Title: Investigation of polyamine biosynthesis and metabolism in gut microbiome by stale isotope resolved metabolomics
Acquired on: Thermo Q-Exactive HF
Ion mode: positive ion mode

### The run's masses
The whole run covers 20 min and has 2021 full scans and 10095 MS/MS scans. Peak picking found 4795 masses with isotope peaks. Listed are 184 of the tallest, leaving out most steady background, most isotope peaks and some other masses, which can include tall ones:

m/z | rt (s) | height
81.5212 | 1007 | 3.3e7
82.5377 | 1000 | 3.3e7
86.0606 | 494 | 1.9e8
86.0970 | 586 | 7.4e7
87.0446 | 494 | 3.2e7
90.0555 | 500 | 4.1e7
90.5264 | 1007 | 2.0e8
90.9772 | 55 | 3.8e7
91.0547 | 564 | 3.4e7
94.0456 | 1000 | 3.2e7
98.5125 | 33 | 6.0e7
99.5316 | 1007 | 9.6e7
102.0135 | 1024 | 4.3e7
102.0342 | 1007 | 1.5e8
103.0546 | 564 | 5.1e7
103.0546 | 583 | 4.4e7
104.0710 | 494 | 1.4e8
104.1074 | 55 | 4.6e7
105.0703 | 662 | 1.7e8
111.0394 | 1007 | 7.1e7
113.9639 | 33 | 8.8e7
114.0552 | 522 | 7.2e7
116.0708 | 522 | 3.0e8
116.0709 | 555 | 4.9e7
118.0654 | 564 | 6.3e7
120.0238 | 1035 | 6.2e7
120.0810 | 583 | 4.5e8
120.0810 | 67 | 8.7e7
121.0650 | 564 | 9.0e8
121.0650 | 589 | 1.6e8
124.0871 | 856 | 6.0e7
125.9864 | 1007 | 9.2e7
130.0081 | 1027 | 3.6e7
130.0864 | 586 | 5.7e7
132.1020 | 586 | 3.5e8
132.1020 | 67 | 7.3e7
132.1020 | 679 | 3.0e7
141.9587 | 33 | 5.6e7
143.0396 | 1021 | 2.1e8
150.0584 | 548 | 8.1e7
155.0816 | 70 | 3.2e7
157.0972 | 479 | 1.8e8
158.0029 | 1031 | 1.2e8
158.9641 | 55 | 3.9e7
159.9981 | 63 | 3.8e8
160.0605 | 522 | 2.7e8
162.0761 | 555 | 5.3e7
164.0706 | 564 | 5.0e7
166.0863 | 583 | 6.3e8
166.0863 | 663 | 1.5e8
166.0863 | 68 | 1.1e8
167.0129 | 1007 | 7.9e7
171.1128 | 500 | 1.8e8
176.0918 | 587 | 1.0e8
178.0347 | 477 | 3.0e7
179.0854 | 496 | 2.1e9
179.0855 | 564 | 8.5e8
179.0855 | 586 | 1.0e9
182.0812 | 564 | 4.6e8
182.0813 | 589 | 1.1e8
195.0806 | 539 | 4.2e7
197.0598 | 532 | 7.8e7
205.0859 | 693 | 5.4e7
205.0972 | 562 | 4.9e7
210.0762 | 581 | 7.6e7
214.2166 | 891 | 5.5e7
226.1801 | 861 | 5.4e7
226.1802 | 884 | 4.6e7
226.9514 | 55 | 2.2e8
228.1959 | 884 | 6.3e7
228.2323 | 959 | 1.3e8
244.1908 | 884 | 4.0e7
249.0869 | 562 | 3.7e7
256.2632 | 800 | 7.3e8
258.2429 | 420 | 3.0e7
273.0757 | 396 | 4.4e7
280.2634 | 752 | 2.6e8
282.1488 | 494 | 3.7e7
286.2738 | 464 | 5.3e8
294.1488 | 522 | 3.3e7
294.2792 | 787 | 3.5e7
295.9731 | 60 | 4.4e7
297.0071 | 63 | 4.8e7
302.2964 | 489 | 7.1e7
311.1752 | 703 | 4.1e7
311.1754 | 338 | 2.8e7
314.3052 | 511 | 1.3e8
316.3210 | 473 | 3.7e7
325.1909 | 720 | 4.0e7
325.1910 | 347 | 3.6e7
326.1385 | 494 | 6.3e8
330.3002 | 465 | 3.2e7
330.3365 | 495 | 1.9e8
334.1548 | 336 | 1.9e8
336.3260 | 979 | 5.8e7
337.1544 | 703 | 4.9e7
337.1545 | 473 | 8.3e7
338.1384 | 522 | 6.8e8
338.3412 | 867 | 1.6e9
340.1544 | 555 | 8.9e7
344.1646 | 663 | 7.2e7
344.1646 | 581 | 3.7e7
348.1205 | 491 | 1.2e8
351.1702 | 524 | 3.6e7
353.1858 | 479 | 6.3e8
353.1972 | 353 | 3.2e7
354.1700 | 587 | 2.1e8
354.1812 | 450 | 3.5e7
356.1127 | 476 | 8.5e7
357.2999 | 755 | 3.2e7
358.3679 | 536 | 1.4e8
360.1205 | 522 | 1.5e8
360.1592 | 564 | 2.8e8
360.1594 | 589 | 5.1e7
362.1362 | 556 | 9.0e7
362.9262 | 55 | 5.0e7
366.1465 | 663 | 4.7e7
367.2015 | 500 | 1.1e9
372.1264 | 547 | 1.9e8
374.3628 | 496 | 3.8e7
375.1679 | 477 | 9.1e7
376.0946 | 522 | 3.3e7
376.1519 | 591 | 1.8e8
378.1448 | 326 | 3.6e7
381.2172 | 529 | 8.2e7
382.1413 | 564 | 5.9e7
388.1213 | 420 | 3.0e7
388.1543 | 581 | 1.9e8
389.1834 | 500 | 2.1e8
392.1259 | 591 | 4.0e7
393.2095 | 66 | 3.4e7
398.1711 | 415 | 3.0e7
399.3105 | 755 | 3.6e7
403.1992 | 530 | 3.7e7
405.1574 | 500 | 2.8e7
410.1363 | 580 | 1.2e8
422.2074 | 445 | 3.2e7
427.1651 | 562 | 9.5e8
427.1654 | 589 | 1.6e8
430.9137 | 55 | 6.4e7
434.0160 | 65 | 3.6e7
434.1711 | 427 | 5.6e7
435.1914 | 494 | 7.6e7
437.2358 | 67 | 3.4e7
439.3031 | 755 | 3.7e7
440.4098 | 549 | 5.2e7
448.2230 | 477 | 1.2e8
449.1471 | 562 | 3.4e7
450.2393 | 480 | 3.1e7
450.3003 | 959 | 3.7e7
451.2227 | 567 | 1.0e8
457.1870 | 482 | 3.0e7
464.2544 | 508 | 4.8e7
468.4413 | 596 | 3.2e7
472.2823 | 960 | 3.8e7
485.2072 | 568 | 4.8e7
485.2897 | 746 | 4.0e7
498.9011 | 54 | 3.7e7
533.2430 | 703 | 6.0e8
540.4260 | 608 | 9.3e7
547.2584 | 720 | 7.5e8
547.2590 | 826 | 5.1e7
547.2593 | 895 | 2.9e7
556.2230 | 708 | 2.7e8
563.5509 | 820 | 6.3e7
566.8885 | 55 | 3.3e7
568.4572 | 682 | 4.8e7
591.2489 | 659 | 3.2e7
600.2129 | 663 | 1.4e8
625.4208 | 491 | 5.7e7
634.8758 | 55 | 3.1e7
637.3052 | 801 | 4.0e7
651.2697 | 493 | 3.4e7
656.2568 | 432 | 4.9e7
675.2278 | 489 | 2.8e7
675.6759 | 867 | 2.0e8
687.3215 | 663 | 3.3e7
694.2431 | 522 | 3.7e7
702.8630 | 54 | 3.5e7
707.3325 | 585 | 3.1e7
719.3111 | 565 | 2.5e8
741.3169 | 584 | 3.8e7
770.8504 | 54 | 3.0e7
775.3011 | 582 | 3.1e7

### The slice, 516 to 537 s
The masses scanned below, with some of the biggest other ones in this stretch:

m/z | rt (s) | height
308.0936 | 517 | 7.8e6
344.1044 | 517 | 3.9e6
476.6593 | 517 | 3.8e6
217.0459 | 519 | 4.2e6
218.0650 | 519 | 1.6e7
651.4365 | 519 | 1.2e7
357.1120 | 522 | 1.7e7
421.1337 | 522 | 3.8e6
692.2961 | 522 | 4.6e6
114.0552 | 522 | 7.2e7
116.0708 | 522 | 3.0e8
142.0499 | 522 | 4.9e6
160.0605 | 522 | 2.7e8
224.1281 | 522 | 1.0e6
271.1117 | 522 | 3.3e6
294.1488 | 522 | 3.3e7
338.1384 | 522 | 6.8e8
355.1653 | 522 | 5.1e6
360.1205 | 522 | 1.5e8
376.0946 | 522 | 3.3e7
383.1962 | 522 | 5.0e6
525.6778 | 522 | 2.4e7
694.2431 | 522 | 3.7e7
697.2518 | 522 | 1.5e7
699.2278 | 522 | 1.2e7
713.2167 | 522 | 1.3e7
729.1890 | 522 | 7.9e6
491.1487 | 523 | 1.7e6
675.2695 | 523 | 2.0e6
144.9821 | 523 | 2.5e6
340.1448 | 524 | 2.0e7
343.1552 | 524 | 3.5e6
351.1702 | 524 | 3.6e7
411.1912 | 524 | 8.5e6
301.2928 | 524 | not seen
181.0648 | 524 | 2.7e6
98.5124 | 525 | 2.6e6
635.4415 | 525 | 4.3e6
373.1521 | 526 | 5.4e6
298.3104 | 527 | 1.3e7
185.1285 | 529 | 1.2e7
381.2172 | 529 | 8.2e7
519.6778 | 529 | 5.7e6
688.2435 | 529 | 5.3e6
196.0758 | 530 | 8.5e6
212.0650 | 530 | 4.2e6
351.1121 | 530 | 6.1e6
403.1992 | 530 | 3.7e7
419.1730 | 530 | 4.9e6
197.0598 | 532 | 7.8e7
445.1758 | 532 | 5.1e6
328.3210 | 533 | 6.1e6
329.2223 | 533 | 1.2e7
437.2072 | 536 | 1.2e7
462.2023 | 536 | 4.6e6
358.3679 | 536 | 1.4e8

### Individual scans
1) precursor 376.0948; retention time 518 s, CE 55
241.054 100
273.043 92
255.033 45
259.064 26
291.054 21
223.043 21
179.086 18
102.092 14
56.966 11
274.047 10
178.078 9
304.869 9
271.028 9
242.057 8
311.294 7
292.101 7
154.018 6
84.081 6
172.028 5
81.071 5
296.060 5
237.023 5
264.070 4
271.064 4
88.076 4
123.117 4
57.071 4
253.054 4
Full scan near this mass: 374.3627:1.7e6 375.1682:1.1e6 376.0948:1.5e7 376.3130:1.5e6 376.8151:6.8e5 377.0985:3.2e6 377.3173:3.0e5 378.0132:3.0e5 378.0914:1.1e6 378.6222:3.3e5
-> Ion C20H19KNO4+, likely [M+K]+ of C20H19NO4; structure open. Class: Fluorenes. This ion alone may not settle the call.
Assigned peaks:
- 259.064 C17H9NO2+•
- 179.086 C14H11+
- 102.092 C5H12NO+
- 88.076 C4H10NO+
- 84.081 C5H10N+
- 81.071 C6H9+

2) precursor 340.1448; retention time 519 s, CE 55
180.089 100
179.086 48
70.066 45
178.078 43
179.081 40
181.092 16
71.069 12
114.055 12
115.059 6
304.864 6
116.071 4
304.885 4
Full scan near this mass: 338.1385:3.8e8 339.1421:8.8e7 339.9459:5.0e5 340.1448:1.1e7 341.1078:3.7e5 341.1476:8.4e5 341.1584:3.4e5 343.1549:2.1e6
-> Small ions: 114.055 C5H8NO2+, 70.066 C4H8N+. Possible markers: 70.066 (proline immonium).

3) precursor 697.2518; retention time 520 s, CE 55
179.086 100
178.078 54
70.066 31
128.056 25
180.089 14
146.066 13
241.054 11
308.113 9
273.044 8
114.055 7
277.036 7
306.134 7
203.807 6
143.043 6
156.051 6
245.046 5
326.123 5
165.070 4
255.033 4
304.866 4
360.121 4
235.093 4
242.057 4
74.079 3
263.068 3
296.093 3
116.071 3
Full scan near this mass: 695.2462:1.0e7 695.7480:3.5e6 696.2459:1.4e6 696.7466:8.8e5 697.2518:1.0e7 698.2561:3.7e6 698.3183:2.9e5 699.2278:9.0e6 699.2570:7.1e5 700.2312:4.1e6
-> Best ion formula, uncertain: C40H38N2NaO8+.
Assigned peaks:
- 326.123 C13H21NNaO7+
- 308.113 C15H18NO6+
- 306.134 C16H20NO5+
- 277.036 C13H9O7+
- 245.046 C13H9O5+
- 179.086 C14H11+
- 178.078 C14H10+•
- 165.070 C13H9+
- 156.051 C3H10NO6+
- 143.043 C3H8N2NaO3+
- 114.055 C5H8NO2+
- 70.066 C4H8N+

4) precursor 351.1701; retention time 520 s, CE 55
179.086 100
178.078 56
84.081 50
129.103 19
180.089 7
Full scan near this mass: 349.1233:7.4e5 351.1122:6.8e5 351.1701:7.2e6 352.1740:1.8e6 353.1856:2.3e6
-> Ion C21H23N2O3+, likely [M+H]+ of C21H22N2O3; structure open. Class: Fluorenes.
Assigned peaks:
- 179.086 C14H11+
- 178.078 C14H10+•
- 129.103 C6H13N2O+
- 84.081 C5H10N+
Candidates, with the chance of each:
- 9H-fluoren-9-ylmethyl N-[(3S)-2-oxoazepan-3-yl]carbamate, O=C(NC1CCCCNC1=O)OCC1c2ccccc2-c2ccccc21 as [M+H]+, p=0.43
- Fmoc-Lys-OH, NCCCCC(NC(=O)OCC1c2ccccc2-c2ccccc21)C(=O)O as [M+H-H2O]+, p=0.16
- none of these, p=0.41

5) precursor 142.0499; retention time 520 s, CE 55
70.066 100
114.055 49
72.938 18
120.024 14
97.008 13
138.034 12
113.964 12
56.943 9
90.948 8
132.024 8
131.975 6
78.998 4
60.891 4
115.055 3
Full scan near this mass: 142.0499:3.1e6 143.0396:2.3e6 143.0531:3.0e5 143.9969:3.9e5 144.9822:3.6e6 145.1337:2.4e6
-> Composition C6H8NO3+; not identified further.
Assigned peaks:
- 114.055 C5H8NO2+
- 70.066 C4H8N+
Candidates, with the chance of each:
- pyrrolidine-1,2-dicarboxylic acid, O=C(O)C1CCCN1C(=O)O as [M+H-H2O]+, p=0.19
- 5,6,7,7a-tetrahydropyrrolo[1,2-c][1,3]oxazole-1,3-dione, O=C1OC(=O)N2CCCC12 as [M+H]+, p=0.05
- none of these, p=0.76

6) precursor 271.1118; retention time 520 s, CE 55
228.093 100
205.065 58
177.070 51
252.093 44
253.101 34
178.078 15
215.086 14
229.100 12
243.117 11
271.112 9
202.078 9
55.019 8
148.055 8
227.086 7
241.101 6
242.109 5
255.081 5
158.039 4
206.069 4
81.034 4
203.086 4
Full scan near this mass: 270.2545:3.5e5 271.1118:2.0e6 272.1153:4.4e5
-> Best ion formula, uncertain: C20H15O+.
Assigned peaks:
- 271.112 C20H15O+ (precursor)
- 255.081 C19H11O+
- 228.093 C18H12+•
- 227.086 C18H11+
- 215.086 C17H11+
- 205.065 C15H9O+
- 178.078 C14H10+•
- 177.070 C14H9+
- 55.019 C3H3O+

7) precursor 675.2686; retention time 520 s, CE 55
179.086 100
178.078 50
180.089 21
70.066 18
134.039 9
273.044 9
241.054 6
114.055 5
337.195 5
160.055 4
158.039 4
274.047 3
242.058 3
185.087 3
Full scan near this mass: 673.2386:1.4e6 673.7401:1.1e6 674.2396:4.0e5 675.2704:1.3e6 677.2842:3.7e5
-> Elutes with scan 3, and together they fit one molecule, C40H38N2O8, as [M+Na]+ there and [M+H]+ here. So this ion is probably C40H39N2O8+.
Assigned peaks:
- 179.086 C14H11+
- 178.078 C14H10+•
- 114.055 C5H8NO2+
- 70.066 C4H8N+

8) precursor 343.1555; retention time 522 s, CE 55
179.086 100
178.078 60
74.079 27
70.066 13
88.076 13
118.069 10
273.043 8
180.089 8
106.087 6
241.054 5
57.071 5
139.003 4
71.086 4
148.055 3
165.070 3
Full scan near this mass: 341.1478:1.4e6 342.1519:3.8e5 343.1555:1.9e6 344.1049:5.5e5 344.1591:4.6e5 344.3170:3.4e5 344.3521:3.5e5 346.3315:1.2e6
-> Small ions: 106.087 C4H12NO2+, 88.076 C4H10NO+, 70.066 C4H8N+.

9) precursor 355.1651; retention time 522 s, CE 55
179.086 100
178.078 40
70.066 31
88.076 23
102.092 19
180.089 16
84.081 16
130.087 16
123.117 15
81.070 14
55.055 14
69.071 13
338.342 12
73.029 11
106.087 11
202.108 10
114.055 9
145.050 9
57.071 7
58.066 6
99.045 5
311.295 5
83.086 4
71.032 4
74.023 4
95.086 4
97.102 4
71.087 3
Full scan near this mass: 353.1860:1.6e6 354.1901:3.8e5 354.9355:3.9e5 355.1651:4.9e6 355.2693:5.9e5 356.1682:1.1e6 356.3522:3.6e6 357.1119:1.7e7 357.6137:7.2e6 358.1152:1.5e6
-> Appears at about the same time as scan 1, and together they fit one molecule, C20H19NO4, as [M+K]+ there and [M+NH4]+ here. The ion is then C20H23N2O4+.
Assigned peaks:
- 202.108 C9H16NO4+
- 179.086 C14H11+
- 178.078 C14H10+•
- 145.050 C6H9O4+
- 130.087 C6H12NO2+
- 123.117 C9H15+
- 114.055 C5H8NO2+
- 106.087 C4H12NO2+
- 102.092 C5H12NO+
- 99.045 C5H7O2+
- 88.076 C4H10NO+
- 84.081 C5H10N+
- 83.086 C6H11+
- 81.070 C6H9+
- 73.029 C3H5O2+
- 70.066 C4H8N+
- 69.071 C5H9+
- 58.066 C3H8N+
- 57.071 C4H9+
- 55.055 C4H7+
Candidates for C20H19NO4 [M+NH4]+, with the chance of each:
- Fmoc-Pro-OH, O=C(O)C1CCCN1C(=O)OCC1c2ccccc2-c2ccccc21, p=0.12
- none of these, p=0.88

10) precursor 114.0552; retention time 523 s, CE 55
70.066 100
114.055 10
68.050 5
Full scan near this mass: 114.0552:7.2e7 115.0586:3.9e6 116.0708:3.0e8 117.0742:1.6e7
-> Composition C5H8NO2+; not identified further. Possibly formed in the source.
Assigned peaks:
- 114.055 C5H8NO2+ (precursor)
- 70.066 C4H8N+
- 68.050 C4H6N+

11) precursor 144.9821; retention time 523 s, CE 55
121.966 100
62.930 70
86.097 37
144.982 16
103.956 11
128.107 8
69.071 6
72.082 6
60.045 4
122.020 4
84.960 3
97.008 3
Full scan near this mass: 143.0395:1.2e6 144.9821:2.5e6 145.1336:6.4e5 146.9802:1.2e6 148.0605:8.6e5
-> Likely inorganic or metal-containing ion. This scan alone may not settle the call.

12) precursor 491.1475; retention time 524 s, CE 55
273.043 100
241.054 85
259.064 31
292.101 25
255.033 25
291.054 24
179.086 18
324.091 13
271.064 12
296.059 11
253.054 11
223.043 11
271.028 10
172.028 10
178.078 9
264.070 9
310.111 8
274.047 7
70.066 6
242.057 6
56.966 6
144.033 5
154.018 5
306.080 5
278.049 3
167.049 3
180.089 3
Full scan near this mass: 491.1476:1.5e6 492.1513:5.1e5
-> Small ions: 70.066 C4H8N+.

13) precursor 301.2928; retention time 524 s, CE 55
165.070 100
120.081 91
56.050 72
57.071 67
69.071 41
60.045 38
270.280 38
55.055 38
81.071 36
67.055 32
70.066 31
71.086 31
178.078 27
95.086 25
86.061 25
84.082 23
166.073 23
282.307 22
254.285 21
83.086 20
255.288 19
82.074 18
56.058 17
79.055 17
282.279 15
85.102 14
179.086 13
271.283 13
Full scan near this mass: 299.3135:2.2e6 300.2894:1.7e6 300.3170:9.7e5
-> Neutral losses: CH2O2 to 255.288. Small ions: 95.086 C7H11+, 86.061 C4H8NO+, 85.102 C6H13+, 84.082 C5H10N+, 83.086 C6H11+, 81.071 C6H9+, 79.055 C6H7+, 71.086 C5H11+, 69.071 C5H9+, 67.055 C5H7+. Possible markers: 84.082 (lysine or pipecolate immonium).

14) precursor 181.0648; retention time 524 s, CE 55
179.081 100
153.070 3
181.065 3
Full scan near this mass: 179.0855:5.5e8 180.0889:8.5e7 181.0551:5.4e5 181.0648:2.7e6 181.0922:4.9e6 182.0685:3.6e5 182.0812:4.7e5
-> Ion C13H9O+, likely [M+H]+ of C13H8O; structure open. Some main peaks are unassigned, so the spectrum may be mixed. The spectrum may be mixed.

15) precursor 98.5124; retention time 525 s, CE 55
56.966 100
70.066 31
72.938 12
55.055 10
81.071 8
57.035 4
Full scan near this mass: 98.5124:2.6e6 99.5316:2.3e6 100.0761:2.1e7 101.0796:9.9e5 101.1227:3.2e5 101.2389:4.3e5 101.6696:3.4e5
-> Not annotated.

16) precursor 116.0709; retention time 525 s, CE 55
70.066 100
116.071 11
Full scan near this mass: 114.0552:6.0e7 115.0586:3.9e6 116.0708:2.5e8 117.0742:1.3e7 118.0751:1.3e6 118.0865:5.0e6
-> C5H9NO2, seen as [M+H]+; assigned to Proline, O=C(O)C1CCCN1. Class: Carboxylic acids and derivatives.
Assigned peaks:
- 116.071 C5H10NO2+ (precursor)
- 70.066 C4H8N+ pyrrolinium (proline/pyrrolidine immonium)
Candidates for C5H9NO2 [M+H]+, with the chance of each:
- Proline, O=C(O)C1CCCN1, p=0.92
- none of these, p=0.08

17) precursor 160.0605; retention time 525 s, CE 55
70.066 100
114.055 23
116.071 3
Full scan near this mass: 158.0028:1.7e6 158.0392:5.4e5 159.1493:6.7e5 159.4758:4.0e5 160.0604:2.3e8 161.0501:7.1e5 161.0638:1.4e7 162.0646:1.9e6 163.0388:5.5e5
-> Ion C6H10NO4+, likely [M+H]+ of C6H9NO4; structure open. Class: Carboxylic acids and derivatives.
Assigned peaks:
- 114.055 C5H8NO2+
- 70.066 C4H8N+
Candidates for C6H9NO4 [M+H]+, with the chance of each:
- pyrrolidine-1,2-dicarboxylic acid, O=C(O)C1CCCN1C(=O)O, p=0.43
- O=COC(=O)OC1CCCN1 (in silico), p=0.03
- none of these, p=0.54

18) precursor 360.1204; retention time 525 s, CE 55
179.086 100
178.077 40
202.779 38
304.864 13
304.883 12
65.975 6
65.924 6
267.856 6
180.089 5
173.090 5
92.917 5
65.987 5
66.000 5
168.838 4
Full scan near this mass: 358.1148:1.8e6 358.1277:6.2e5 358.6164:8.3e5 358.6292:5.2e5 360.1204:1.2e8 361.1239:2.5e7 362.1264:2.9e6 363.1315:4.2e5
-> Comes out with scan 1, and the two masses fit one molecule, C20H19NO4, as [M+K]+ there and [M+Na]+ here. So this ion is probably C20H19NNaO4+.

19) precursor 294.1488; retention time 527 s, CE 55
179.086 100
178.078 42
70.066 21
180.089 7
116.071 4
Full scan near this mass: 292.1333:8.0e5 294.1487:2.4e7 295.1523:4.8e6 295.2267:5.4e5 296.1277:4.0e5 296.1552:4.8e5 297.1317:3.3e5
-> Tentatively 9H-fluoren-9-ylmethyl pyrrolidine-2-carboxylate, O=C(OCC1c2ccccc2-c2ccccc21)C1CCCN1 (C19H19NO2, [M+H]+).
Assigned peaks:
- 179.086 C14H11+
- 178.078 C14H10+•
- 70.066 C4H8N+
Candidates for C19H19NO2 [M+H]+, with the chance of each:
- 9H-fluoren-9-ylmethyl pyrrolidine-2-carboxylate, O=C(OCC1c2ccccc2-c2ccccc21)C1CCCN1, p=0.51
- none of these, p=0.49

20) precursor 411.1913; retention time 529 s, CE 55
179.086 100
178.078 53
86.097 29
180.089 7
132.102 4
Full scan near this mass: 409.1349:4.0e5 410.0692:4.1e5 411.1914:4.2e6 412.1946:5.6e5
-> [M+H]+ of C23H26N2O5; a weak lead is CC(C)CC(NC(=O)CNC(=O)OCC1c2ccccc2-c2ccccc21)C(=O)O or something close to it.
Assigned peaks:
- 179.086 C14H11+
- 178.078 C14H10+•
- 132.102 C6H14NO2+
- 86.097 C5H12N+

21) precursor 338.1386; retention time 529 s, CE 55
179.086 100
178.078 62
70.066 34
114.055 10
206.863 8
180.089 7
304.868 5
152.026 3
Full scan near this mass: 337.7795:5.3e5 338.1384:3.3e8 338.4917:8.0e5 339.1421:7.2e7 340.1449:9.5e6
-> Appears at about the same time as scan 1, and together they fit one molecule, C20H19NO4, as [M+K]+ there and [M+H]+ here. That would make the ion C20H20NO4+.
Assigned peaks:
- 179.086 C14H11+
- 178.078 C14H10+•
- 114.055 C5H8NO2+
- 70.066 C4H8N+

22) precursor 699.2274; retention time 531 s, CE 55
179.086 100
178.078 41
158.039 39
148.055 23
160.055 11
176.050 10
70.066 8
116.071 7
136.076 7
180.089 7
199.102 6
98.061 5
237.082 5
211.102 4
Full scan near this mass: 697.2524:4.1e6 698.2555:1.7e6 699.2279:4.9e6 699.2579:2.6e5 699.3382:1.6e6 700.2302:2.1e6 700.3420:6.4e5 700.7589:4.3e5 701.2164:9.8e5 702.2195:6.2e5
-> Small ions: 116.071 C5H10NO2+, 98.061 C5H8NO+, 70.066 C4H8N+.

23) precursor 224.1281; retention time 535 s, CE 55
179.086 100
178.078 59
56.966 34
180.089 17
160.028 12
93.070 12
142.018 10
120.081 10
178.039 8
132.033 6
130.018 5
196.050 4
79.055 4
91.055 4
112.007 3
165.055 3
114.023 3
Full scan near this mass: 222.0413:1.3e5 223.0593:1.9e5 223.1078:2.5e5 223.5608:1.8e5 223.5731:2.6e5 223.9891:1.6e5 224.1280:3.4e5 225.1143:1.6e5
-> Best ion formula, uncertain: C12H18NO3+. The call may need more than this one scan. Some main peaks are unassigned, so the spectrum may be mixed. The spectrum may be mixed.

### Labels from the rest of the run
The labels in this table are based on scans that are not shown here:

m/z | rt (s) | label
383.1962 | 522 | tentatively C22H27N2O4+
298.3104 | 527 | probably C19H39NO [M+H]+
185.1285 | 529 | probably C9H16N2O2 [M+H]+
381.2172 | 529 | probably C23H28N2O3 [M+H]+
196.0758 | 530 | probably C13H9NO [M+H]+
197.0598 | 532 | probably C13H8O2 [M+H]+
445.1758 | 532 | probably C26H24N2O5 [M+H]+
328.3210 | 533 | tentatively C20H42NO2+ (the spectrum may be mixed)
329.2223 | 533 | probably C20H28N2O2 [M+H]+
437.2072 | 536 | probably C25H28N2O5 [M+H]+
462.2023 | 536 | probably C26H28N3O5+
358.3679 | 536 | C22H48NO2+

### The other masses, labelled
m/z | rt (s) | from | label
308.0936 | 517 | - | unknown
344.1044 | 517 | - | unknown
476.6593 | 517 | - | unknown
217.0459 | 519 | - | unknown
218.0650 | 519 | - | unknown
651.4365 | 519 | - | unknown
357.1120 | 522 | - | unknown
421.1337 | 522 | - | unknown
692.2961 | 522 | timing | probably [M+NH4]+ of the molecule that gives 697.2518 (tentatively C40H38N2O8)
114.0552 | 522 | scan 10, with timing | C5H8NO2+, probably an in-source fragment of the molecule that gives 160.0605 (C6H9NO4)
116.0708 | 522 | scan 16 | Proline, C5H9NO2 [M+H]+
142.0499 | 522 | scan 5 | C6H8NO3+
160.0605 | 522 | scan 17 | probably C6H9NO4 [M+H]+
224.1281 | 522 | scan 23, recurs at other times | tentatively C12H18NO3+ (the spectrum may be mixed) (perhaps background, or a peak's tail)
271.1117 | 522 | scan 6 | tentatively C20H15O+
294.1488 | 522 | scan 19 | tentatively 9H-fluoren-9-ylmethyl pyrrolidine-2-carboxylate, C19H19NO2 [M+H]+
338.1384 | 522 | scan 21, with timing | probably [M+H]+ of the molecule that gives 376.0946 (C20H19NO4)
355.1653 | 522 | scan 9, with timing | probably [M+NH4]+ of the molecule that gives 376.0946 (C20H19NO4)
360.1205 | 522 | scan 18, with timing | probably [M+Na]+ of the molecule that gives 376.0946 (C20H19NO4)
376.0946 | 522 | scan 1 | probably C20H19NO4 [M+K]+
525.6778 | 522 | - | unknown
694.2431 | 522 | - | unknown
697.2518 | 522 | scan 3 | tentatively C40H38N2NaO8+, which with 675.2695 and 692.2961 fits [M+Na]+ of C40H38N2O8
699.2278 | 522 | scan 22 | unknown
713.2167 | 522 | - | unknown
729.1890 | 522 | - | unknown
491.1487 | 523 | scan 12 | unknown
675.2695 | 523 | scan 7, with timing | probably [M+H]+ of the molecule that gives 697.2518 (tentatively C40H38N2O8)
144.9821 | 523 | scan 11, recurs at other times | probably an inorganic or metal-containing ion (perhaps background, or a peak's tail)
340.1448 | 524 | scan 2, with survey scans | probably an isotope peak of 338.1384
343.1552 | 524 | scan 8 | unknown
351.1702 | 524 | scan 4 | probably C21H22N2O3 [M+H]+
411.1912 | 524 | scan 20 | tentatively CC(C)CC(NC(=O)CNC(=O)OCC1c2ccccc2-c2ccccc21)C(=O)O or an isomer, C23H26N2O5 [M+H]+
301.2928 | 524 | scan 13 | unknown
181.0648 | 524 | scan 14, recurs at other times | probably C13H8O [M+H]+ (the spectrum may be mixed) (perhaps background, or a peak's tail)
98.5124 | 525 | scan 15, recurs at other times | unknown (perhaps background, or a peak's tail)
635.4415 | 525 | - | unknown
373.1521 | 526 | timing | probably [M+Na]+ of the molecule that gives 351.1702 (C21H22N2O3)
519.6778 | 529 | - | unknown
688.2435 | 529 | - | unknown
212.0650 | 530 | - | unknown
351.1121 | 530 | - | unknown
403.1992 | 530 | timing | probably [M+Na]+ of the molecule that gives 381.2172 (C23H28N2O3)
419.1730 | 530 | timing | probably [M+K]+ of the molecule that gives 381.2172 (C23H28N2O3)

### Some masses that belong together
- At 522 s, 2 masses probably come from one molecule, C6H9NO4: 160.0605 [M+H]+ and 114.0552 fragment.
- At 522 s, 4 masses probably come from one molecule, C20H19NO4: 376.0946 [M+K]+, 338.1384 [M+H]+, 360.1205 [M+Na]+ and 355.1653 [M+NH4]+.
- At 522 s, 3 masses probably come from one molecule, C40H38N2O8: 697.2518 [M+Na]+, 675.2695 [M+H]+ and 692.2961 [M+NH4]+.
- At 524 s, 2 masses probably come from one molecule, C21H22N2O3: 351.1702 [M+H]+ and 373.1521 [M+Na]+.
- At 529 s, 3 masses probably come from one molecule, C23H28N2O3: 381.2172 [M+H]+, 403.1992 [M+Na]+ and 419.1730 [M+K]+.